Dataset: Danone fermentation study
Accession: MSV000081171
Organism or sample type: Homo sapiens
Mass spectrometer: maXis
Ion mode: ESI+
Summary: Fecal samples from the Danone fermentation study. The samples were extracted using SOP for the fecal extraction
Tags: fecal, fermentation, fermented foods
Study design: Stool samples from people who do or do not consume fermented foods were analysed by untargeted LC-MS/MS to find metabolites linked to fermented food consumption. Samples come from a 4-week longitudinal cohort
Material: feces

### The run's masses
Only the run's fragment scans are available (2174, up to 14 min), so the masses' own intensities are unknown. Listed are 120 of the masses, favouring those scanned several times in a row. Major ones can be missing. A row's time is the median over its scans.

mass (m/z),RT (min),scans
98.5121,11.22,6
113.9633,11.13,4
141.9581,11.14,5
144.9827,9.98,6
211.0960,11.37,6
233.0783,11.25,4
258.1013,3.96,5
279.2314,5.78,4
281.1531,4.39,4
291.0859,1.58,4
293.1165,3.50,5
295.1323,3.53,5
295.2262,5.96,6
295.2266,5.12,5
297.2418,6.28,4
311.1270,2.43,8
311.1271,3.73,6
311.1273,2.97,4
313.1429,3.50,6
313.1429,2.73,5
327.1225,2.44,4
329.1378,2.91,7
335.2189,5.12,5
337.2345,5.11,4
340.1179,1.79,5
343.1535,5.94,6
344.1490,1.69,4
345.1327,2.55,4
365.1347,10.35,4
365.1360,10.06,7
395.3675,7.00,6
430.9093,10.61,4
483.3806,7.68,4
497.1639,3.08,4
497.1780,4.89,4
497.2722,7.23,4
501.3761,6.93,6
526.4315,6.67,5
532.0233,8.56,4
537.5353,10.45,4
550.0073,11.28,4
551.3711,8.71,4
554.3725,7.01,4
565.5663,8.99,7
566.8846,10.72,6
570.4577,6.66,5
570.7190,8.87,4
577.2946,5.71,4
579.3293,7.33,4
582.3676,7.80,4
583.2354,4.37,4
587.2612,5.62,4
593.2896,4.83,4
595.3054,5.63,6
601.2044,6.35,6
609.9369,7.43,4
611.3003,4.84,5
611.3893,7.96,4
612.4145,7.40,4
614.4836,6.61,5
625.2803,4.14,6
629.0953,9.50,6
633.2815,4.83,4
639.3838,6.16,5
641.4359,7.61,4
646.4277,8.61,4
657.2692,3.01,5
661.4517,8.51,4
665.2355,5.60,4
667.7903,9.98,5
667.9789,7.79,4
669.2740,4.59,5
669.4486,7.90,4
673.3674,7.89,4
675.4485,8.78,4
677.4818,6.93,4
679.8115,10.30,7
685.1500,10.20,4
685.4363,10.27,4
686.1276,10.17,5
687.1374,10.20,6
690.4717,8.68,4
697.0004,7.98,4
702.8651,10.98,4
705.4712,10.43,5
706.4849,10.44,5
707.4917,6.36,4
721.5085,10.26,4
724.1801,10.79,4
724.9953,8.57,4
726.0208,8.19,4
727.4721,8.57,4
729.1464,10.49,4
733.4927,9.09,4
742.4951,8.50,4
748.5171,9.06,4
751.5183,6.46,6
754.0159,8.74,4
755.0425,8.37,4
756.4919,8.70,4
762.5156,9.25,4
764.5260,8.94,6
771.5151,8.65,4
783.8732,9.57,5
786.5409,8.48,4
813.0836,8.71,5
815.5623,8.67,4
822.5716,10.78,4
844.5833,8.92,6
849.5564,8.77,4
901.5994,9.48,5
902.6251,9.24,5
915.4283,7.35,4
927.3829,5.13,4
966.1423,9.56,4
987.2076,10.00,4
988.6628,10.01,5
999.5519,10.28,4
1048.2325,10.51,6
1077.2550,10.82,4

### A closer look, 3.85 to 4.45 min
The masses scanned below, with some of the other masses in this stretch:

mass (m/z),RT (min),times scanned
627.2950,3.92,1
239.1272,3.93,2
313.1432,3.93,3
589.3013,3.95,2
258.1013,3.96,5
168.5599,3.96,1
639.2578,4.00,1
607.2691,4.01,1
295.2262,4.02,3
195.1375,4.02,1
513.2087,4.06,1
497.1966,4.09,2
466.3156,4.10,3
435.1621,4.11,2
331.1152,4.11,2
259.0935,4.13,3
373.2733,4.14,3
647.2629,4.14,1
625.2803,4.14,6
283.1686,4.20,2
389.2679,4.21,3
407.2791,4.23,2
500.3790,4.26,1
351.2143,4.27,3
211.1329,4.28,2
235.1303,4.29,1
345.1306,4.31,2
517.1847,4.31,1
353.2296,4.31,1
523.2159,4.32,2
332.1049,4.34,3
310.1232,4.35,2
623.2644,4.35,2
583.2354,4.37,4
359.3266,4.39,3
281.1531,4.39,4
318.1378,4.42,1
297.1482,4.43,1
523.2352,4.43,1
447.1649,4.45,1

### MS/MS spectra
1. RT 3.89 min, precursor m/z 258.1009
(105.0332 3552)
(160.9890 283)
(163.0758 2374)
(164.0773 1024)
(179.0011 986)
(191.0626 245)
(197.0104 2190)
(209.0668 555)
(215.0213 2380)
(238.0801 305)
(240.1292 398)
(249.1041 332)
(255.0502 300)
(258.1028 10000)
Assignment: Probably not a sample metabolite as such: calcium adduct ion, CaC10H20NO4+. Confidence 0.52.

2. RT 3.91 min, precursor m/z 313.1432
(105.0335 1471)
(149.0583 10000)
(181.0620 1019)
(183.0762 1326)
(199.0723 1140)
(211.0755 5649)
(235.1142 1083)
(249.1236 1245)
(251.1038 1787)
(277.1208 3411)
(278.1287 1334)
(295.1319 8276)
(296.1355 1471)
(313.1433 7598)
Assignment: Likely formula C19H20O4 ([M+H]+, ion C19H21O4+). This scan alone may not settle the call. Confidence 0.72.
Peaks:
  313.1433: C19H21O4+ precursor
  295.1319: C19H19O3+ (loss of H2O)
  278.1287: C19H18O2+•
  277.1208: C19H17O2+ (loss of 2 H2O)
  211.0755: C14H11O2+
  105.0335: C7H5O+

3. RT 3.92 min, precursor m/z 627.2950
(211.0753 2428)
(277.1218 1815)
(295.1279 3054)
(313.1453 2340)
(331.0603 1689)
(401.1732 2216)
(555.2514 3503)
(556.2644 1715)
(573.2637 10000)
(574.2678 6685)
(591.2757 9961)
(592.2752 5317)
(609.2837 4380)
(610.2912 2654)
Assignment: Precursor loses H2O to 609.2837, 2 H2O to 591.2757, 3 H2O to 573.2637.

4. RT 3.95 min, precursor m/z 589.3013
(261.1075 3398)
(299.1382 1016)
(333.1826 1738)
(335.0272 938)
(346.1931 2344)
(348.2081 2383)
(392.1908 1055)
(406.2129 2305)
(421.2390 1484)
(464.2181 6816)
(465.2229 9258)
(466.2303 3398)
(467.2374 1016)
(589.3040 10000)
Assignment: Best ion formula, uncertain: C33H41N4O6+. Confidence 0.59. Likely class: Tetrapyrroles and derivatives.
Peaks:
  589.3040: C33H41N4O6+ precursor
  466.2303: C26H32N3O5+
  465.2229: C26H31N3O5+•
  464.2181: C26H30N3O5+
  406.2129: C24H28N3O3+
  346.1931: C24H26O2+•
  299.1382: C17H19N2O3+
  261.1075: C10H17N2O6+

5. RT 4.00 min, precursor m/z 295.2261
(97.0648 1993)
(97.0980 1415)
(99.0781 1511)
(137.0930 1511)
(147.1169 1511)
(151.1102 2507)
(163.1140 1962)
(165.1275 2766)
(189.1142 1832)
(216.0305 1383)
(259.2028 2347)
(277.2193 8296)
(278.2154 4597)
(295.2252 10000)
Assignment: Ion formula C18H31O3+; adduct and structure open.

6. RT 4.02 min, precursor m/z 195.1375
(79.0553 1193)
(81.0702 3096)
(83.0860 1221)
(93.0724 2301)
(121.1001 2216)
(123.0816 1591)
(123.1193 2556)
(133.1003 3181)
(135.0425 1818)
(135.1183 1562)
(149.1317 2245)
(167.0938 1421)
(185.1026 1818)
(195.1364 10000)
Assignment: Ion formula C12H19O2+; adduct and structure open.

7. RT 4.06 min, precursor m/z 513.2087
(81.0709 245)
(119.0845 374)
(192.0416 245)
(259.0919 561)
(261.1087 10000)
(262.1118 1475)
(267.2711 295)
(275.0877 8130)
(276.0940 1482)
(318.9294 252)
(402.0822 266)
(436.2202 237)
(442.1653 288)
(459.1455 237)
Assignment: Likely formula C26H34O9 ([M+Na]+, ion C26H34NaO9+). Confidence 0.86.
Peaks:
  275.0877: C13H16NaO5+
  261.1087: C13H18NaO4+

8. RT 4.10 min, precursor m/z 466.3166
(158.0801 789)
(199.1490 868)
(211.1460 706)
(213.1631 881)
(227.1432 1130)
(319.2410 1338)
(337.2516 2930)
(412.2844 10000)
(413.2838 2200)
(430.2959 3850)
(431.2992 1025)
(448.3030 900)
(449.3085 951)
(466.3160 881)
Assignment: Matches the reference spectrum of glycocholic acid. Formula C26H43NO6, ion [M+H]+, structure CC(CCC(O)=NCC(=O)O)C1CCC2C3C(O)CC4CC(O)CCC4(C)C3CC(O)C12C. Class: Lipids and lipid-like molecules > Steroids and steroid derivatives.
Peaks:
  466.3160: C26H44NO6+ precursor
  448.3030: C26H42NO5+ (loss of H2O)
  430.2959: C26H40NO4+ (loss of 2 H2O)
  412.2844: C26H38NO3+ (loss of 3 H2O)
  337.2516: C24H33O+
  319.2410: C24H31+
  227.1432: C16H19O+
  213.1631: C16H21+
  199.1490: C15H19+
  158.0801: C7H12NO3+ from *C(C)CCC(O)=NCC(=O)O

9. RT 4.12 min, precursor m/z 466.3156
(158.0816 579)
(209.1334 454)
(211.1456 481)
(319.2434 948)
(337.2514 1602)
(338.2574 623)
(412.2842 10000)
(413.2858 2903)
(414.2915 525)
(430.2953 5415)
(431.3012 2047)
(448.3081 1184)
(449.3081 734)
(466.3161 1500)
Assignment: [M+H]+ of C26H43NO6, probably glycocholic acid, CC(CCC(=O)NCC(=O)O)C1CCC2C3C(O)CC4CC(O)CCC4(C)C3CC(O)C12C. Confidence 0.89. Likely class: Steroids and steroid derivatives.
Peaks:
  466.3161: C26H44NO6+ precursor
  430.2953: C26H40NO4+ (loss of 2 H2O)
  412.2842: C26H38NO3+ (loss of 3 H2O)
  337.2514: C24H33O+
  319.2434: C24H31+
  158.0816: C7H12NO3+ from *C(C)CCC(=O)NCC(=O)O
Ranked candidates for C26H43NO6 [M+H]+:
  glycocholic acid, CC(CCC(=O)NCC(=O)O)C1CCC2C3C(O)CC4CC(O)CCC4(C)C3CC(O)C12C (0.89)
  not listed (0.11)

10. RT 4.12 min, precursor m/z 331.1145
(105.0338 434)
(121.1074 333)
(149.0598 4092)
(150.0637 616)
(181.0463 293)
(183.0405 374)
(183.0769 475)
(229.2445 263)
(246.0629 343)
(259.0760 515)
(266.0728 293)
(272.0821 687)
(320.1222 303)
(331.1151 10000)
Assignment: Best ion formula, uncertain: C16H20NaO6+. Confidence 0.82.
Peaks:
  331.1151: C16H20NaO6+ precursor
  183.0769: C11H12NaO+
  183.0405: C10H8NaO2+
  181.0463: C7H10NaO4+
  149.0598: C9H9O2+
  105.0338: C7H5O+

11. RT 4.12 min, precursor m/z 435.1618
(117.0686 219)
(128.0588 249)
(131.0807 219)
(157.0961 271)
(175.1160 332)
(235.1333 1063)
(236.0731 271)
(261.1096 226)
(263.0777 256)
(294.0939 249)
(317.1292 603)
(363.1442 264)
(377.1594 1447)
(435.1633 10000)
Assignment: Best ion formula, uncertain: C20H28NaO9+. This scan alone may not settle the call.

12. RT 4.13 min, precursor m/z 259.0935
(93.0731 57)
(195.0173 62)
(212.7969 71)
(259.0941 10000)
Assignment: Best ion formula, uncertain: C13H16NaO4+.

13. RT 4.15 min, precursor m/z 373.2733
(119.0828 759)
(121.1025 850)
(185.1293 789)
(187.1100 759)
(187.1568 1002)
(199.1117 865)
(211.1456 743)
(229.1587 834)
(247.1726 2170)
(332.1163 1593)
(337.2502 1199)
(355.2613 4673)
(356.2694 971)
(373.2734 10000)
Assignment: Ion formula C24H37O3+; adduct and structure open.

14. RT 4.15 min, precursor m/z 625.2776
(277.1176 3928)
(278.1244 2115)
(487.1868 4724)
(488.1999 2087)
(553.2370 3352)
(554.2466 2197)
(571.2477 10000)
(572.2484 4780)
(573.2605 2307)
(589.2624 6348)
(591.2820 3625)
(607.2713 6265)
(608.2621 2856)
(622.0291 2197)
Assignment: Best ion formula, uncertain: C38H41O8+. This scan alone may not settle the call.

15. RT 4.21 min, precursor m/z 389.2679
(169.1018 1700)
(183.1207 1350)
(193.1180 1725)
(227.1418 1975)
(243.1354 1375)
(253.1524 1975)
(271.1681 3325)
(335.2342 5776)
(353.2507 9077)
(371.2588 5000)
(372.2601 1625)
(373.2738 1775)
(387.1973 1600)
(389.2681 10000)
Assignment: Likely formula C24H36O4 ([M+H]+, ion C24H37O4+).

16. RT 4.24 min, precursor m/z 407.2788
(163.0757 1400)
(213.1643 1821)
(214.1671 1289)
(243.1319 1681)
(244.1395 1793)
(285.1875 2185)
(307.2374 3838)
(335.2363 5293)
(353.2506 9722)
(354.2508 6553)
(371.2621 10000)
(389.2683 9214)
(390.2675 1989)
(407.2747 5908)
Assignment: Precursor loses H2O to 389.2683.

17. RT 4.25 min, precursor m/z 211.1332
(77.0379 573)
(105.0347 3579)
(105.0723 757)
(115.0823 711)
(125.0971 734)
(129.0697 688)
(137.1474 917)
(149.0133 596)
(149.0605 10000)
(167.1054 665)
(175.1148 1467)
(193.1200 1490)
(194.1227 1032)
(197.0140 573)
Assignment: Low-mass fragments fit 77.0379 C6H5+.

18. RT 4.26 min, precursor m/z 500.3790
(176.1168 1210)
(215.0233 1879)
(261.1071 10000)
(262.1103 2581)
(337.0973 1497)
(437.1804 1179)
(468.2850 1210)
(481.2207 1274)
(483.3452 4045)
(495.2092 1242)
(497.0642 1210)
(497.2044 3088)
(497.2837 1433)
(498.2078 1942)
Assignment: Best ion formula, uncertain: C24H54NO9+. This scan alone may not settle the call. Much of the strong signal is not assigned to this ion.

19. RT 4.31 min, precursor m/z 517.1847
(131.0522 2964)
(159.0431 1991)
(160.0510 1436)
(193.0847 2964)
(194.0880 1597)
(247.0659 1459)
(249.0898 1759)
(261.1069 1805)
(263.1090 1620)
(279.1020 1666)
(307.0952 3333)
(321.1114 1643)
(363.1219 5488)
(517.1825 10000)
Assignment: Candidate ion formulas, none certain: C22H33N2O10S+, score 0.10.

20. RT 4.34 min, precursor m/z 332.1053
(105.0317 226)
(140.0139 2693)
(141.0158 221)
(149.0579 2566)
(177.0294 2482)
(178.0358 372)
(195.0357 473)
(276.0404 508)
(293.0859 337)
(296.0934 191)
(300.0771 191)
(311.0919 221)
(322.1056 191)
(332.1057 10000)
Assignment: Best ion formula, uncertain: C18H19ClNO3+. This scan alone may not settle the call.

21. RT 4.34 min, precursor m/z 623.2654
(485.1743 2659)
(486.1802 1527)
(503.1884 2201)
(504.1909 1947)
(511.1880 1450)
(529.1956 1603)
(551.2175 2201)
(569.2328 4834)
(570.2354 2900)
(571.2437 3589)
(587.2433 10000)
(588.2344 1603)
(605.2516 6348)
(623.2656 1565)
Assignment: Candidate ion formulas, none certain: C39H35N4O4+, score 0.19. Precursor loses 2 H2O to 587.2433, 3 H2O to 569.2328.

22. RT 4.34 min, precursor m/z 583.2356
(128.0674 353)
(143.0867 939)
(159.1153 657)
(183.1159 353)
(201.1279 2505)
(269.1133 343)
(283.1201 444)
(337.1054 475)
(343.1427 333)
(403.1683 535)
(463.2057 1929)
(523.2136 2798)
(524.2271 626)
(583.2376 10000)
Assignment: Best ion formula, uncertain: C26H40NaO13+. This scan alone may not settle the call. Confidence 0.90.
Peaks:
  583.2376: C26H40NaO13+ precursor
  524.2271: C26H36O11+•
  523.2136: C24H36NaO11+ (loss of C2H4O2)
  269.1133: C15H18NaO3+
  201.1279: C14H17O+
  183.1159: C14H15+

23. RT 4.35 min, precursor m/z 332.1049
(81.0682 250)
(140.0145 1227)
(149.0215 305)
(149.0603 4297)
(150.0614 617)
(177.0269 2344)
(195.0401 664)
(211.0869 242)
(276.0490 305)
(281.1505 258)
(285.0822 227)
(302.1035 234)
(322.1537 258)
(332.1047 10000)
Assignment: Best ion formula, uncertain: C18H19ClNO3+. This scan alone may not settle the call.

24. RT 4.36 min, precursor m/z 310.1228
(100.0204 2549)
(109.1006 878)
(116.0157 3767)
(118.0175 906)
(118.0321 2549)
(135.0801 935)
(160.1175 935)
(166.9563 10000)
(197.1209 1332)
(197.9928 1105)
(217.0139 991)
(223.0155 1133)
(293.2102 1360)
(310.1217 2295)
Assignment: Likely formula C12H24NO4PS ([M+H]+, ion C12H25NO4PS+). This scan alone may not settle the call. Confidence 0.75.
Peaks:
  310.1217: C12H25NO4PS+ precursor
  166.9563: C3H4O4PS+
  135.0801: C9H11O+
  118.0321: C4H8NOS+
  116.0157: C4H6NOS+
  109.1006: C8H13+

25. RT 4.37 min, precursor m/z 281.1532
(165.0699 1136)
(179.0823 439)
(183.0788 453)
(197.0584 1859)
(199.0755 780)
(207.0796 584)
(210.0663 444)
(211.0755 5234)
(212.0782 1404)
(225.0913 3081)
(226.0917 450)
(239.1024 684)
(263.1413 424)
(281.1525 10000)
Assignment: Ion formula C19H21O2+; adduct and structure open. Confidence 0.94.
Peaks:
  281.1525: C19H21O2+ precursor
  263.1413: C19H19O+ (loss of H2O)
  225.0913: C15H13O2+ (loss of C4H8)
  211.0755: C14H11O2+ (loss of C5H10)
  207.0796: C15H11O+ (loss of C4H10O)
  199.0755: C13H11O2+ (loss of C6H10)
  197.0584: C13H9O2+ (loss of C6H12)
  165.0699: C13H9+

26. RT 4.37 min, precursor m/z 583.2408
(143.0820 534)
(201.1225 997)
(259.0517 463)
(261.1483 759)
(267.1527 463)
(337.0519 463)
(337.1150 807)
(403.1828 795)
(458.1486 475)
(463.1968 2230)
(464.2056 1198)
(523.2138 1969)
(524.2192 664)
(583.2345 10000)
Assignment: Best ion formula, uncertain: C28H39O13+. This scan alone may not settle the call.

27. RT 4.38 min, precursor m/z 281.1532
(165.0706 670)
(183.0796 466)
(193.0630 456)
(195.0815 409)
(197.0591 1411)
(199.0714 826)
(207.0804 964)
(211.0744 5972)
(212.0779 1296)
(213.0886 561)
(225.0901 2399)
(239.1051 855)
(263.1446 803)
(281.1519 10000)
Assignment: Likely formula C19H20O2 ([M+H]+, ion C19H21O2+). Confidence 0.76.
Peaks:
  281.1519: C19H21O2+ precursor
  239.1051: C16H15O2+ (loss of C3H6)
  225.0901: C15H13O2+ (loss of C4H8)
  211.0744: C14H11O2+ (loss of C5H10)
  207.0804: C15H11O+ (loss of C4H10O)
  197.0591: C13H9O2+ (loss of C6H12)
  183.0796: C13H11O+ (loss of C6H10O)
  165.0706: C13H9+

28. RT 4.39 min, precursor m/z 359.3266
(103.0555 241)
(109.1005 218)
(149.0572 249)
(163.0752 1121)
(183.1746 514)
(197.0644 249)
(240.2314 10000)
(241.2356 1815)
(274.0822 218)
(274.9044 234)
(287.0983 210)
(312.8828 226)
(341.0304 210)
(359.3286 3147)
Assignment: Likely formula C20H43N2O3 ([M]+, ion C20H43N2O3+). This scan alone may not settle the call. Confidence 0.78.
Peaks:
  359.3286: C20H43N2O3+ precursor
  240.2314: C15H30NO+
  183.1746: C12H23O+
Ranked candidates for C20H43N2O3 [M]+:
  CCCCCCCCCCCC(=O)NCCC[N+](C)(C)CC(O)CO (0.38)
  not listed (0.62)

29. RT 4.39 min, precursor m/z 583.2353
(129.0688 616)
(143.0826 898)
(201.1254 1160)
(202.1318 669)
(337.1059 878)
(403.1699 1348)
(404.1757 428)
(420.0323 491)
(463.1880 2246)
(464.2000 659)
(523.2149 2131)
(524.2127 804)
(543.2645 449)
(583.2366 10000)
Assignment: Ion formula C26H40NaO13+; adduct and structure open. This scan alone may not settle the call.

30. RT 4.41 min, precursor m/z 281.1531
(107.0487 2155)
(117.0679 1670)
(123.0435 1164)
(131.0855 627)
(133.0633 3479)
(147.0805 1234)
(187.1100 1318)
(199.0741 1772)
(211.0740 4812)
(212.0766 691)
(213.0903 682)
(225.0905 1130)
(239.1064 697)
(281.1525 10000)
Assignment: Likely formula C19H20O2 ([M+H]+, ion C19H21O2+). Confidence 0.81.
Peaks:
  281.1525: C19H21O2+ precursor
  239.1064: C16H15O2+ (loss of C3H6)
  225.0905: C15H13O2+ (loss of C4H8)
  213.0903: C14H13O2+ (loss of C5H8)
  211.0740: C14H11O2+ (loss of C5H10)
  199.0741: C13H11O2+ (loss of C6H10)
  147.0805: C10H11O+
  131.0855: C10H11+
  123.0435: C7H7O2+
  107.0487: C7H7O+
Ranked candidates for C19H20O2 [M+H]+:
  Oc1ccc2cc1Oc1ccc(cc1)CCCC=CCC2 (0.46)
  not listed (0.54)

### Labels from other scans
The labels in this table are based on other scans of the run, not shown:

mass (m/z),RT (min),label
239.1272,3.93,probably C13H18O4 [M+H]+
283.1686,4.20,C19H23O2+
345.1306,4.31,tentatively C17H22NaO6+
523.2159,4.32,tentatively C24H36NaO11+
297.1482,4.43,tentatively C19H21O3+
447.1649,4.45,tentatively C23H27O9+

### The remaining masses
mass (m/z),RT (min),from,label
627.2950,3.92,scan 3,unassigned
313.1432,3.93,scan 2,probably C19H20O4 [M+H]+
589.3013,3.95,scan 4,tentatively C33H41N4O6+
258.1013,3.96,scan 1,probably a calcium adduct ion
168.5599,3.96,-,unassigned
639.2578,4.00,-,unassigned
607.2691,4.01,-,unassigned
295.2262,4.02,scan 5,probably C18H31O3+
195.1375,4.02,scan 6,probably C12H19O2+
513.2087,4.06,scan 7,probably C26H34O9 [M+Na]+
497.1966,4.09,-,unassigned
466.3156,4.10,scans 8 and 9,"putatively glycocholic acid, C26H43NO6 [M+H]+"
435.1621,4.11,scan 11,tentatively C20H28NaO9+
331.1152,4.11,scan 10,tentatively C16H20NaO6+
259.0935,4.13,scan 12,tentatively C13H16NaO4+
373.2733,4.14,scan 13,probably C24H37O3+
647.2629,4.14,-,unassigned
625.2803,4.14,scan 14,tentatively C38H41O8+
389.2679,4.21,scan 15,probably C24H36O4 [M+H]+
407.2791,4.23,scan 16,unassigned
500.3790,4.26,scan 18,tentatively C24H54NO9+ (the spectrum may be mixed)
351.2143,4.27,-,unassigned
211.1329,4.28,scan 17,unassigned
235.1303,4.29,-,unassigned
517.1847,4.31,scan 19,unassigned
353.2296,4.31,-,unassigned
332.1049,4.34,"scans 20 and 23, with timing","tentatively C18H19ClNO3+, though it may just be [M+Na]+ of the molecule that gives 310.1232 (C12H24NO4PS)"
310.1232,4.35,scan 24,probably C12H24NO4PS [M+H]+
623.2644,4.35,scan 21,unassigned
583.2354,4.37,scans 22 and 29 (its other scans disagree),tentatively C26H40NaO13+
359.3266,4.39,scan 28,probably C20H43N2O3 [M]+
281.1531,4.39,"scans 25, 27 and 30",probably C19H20O2 [M+H]+
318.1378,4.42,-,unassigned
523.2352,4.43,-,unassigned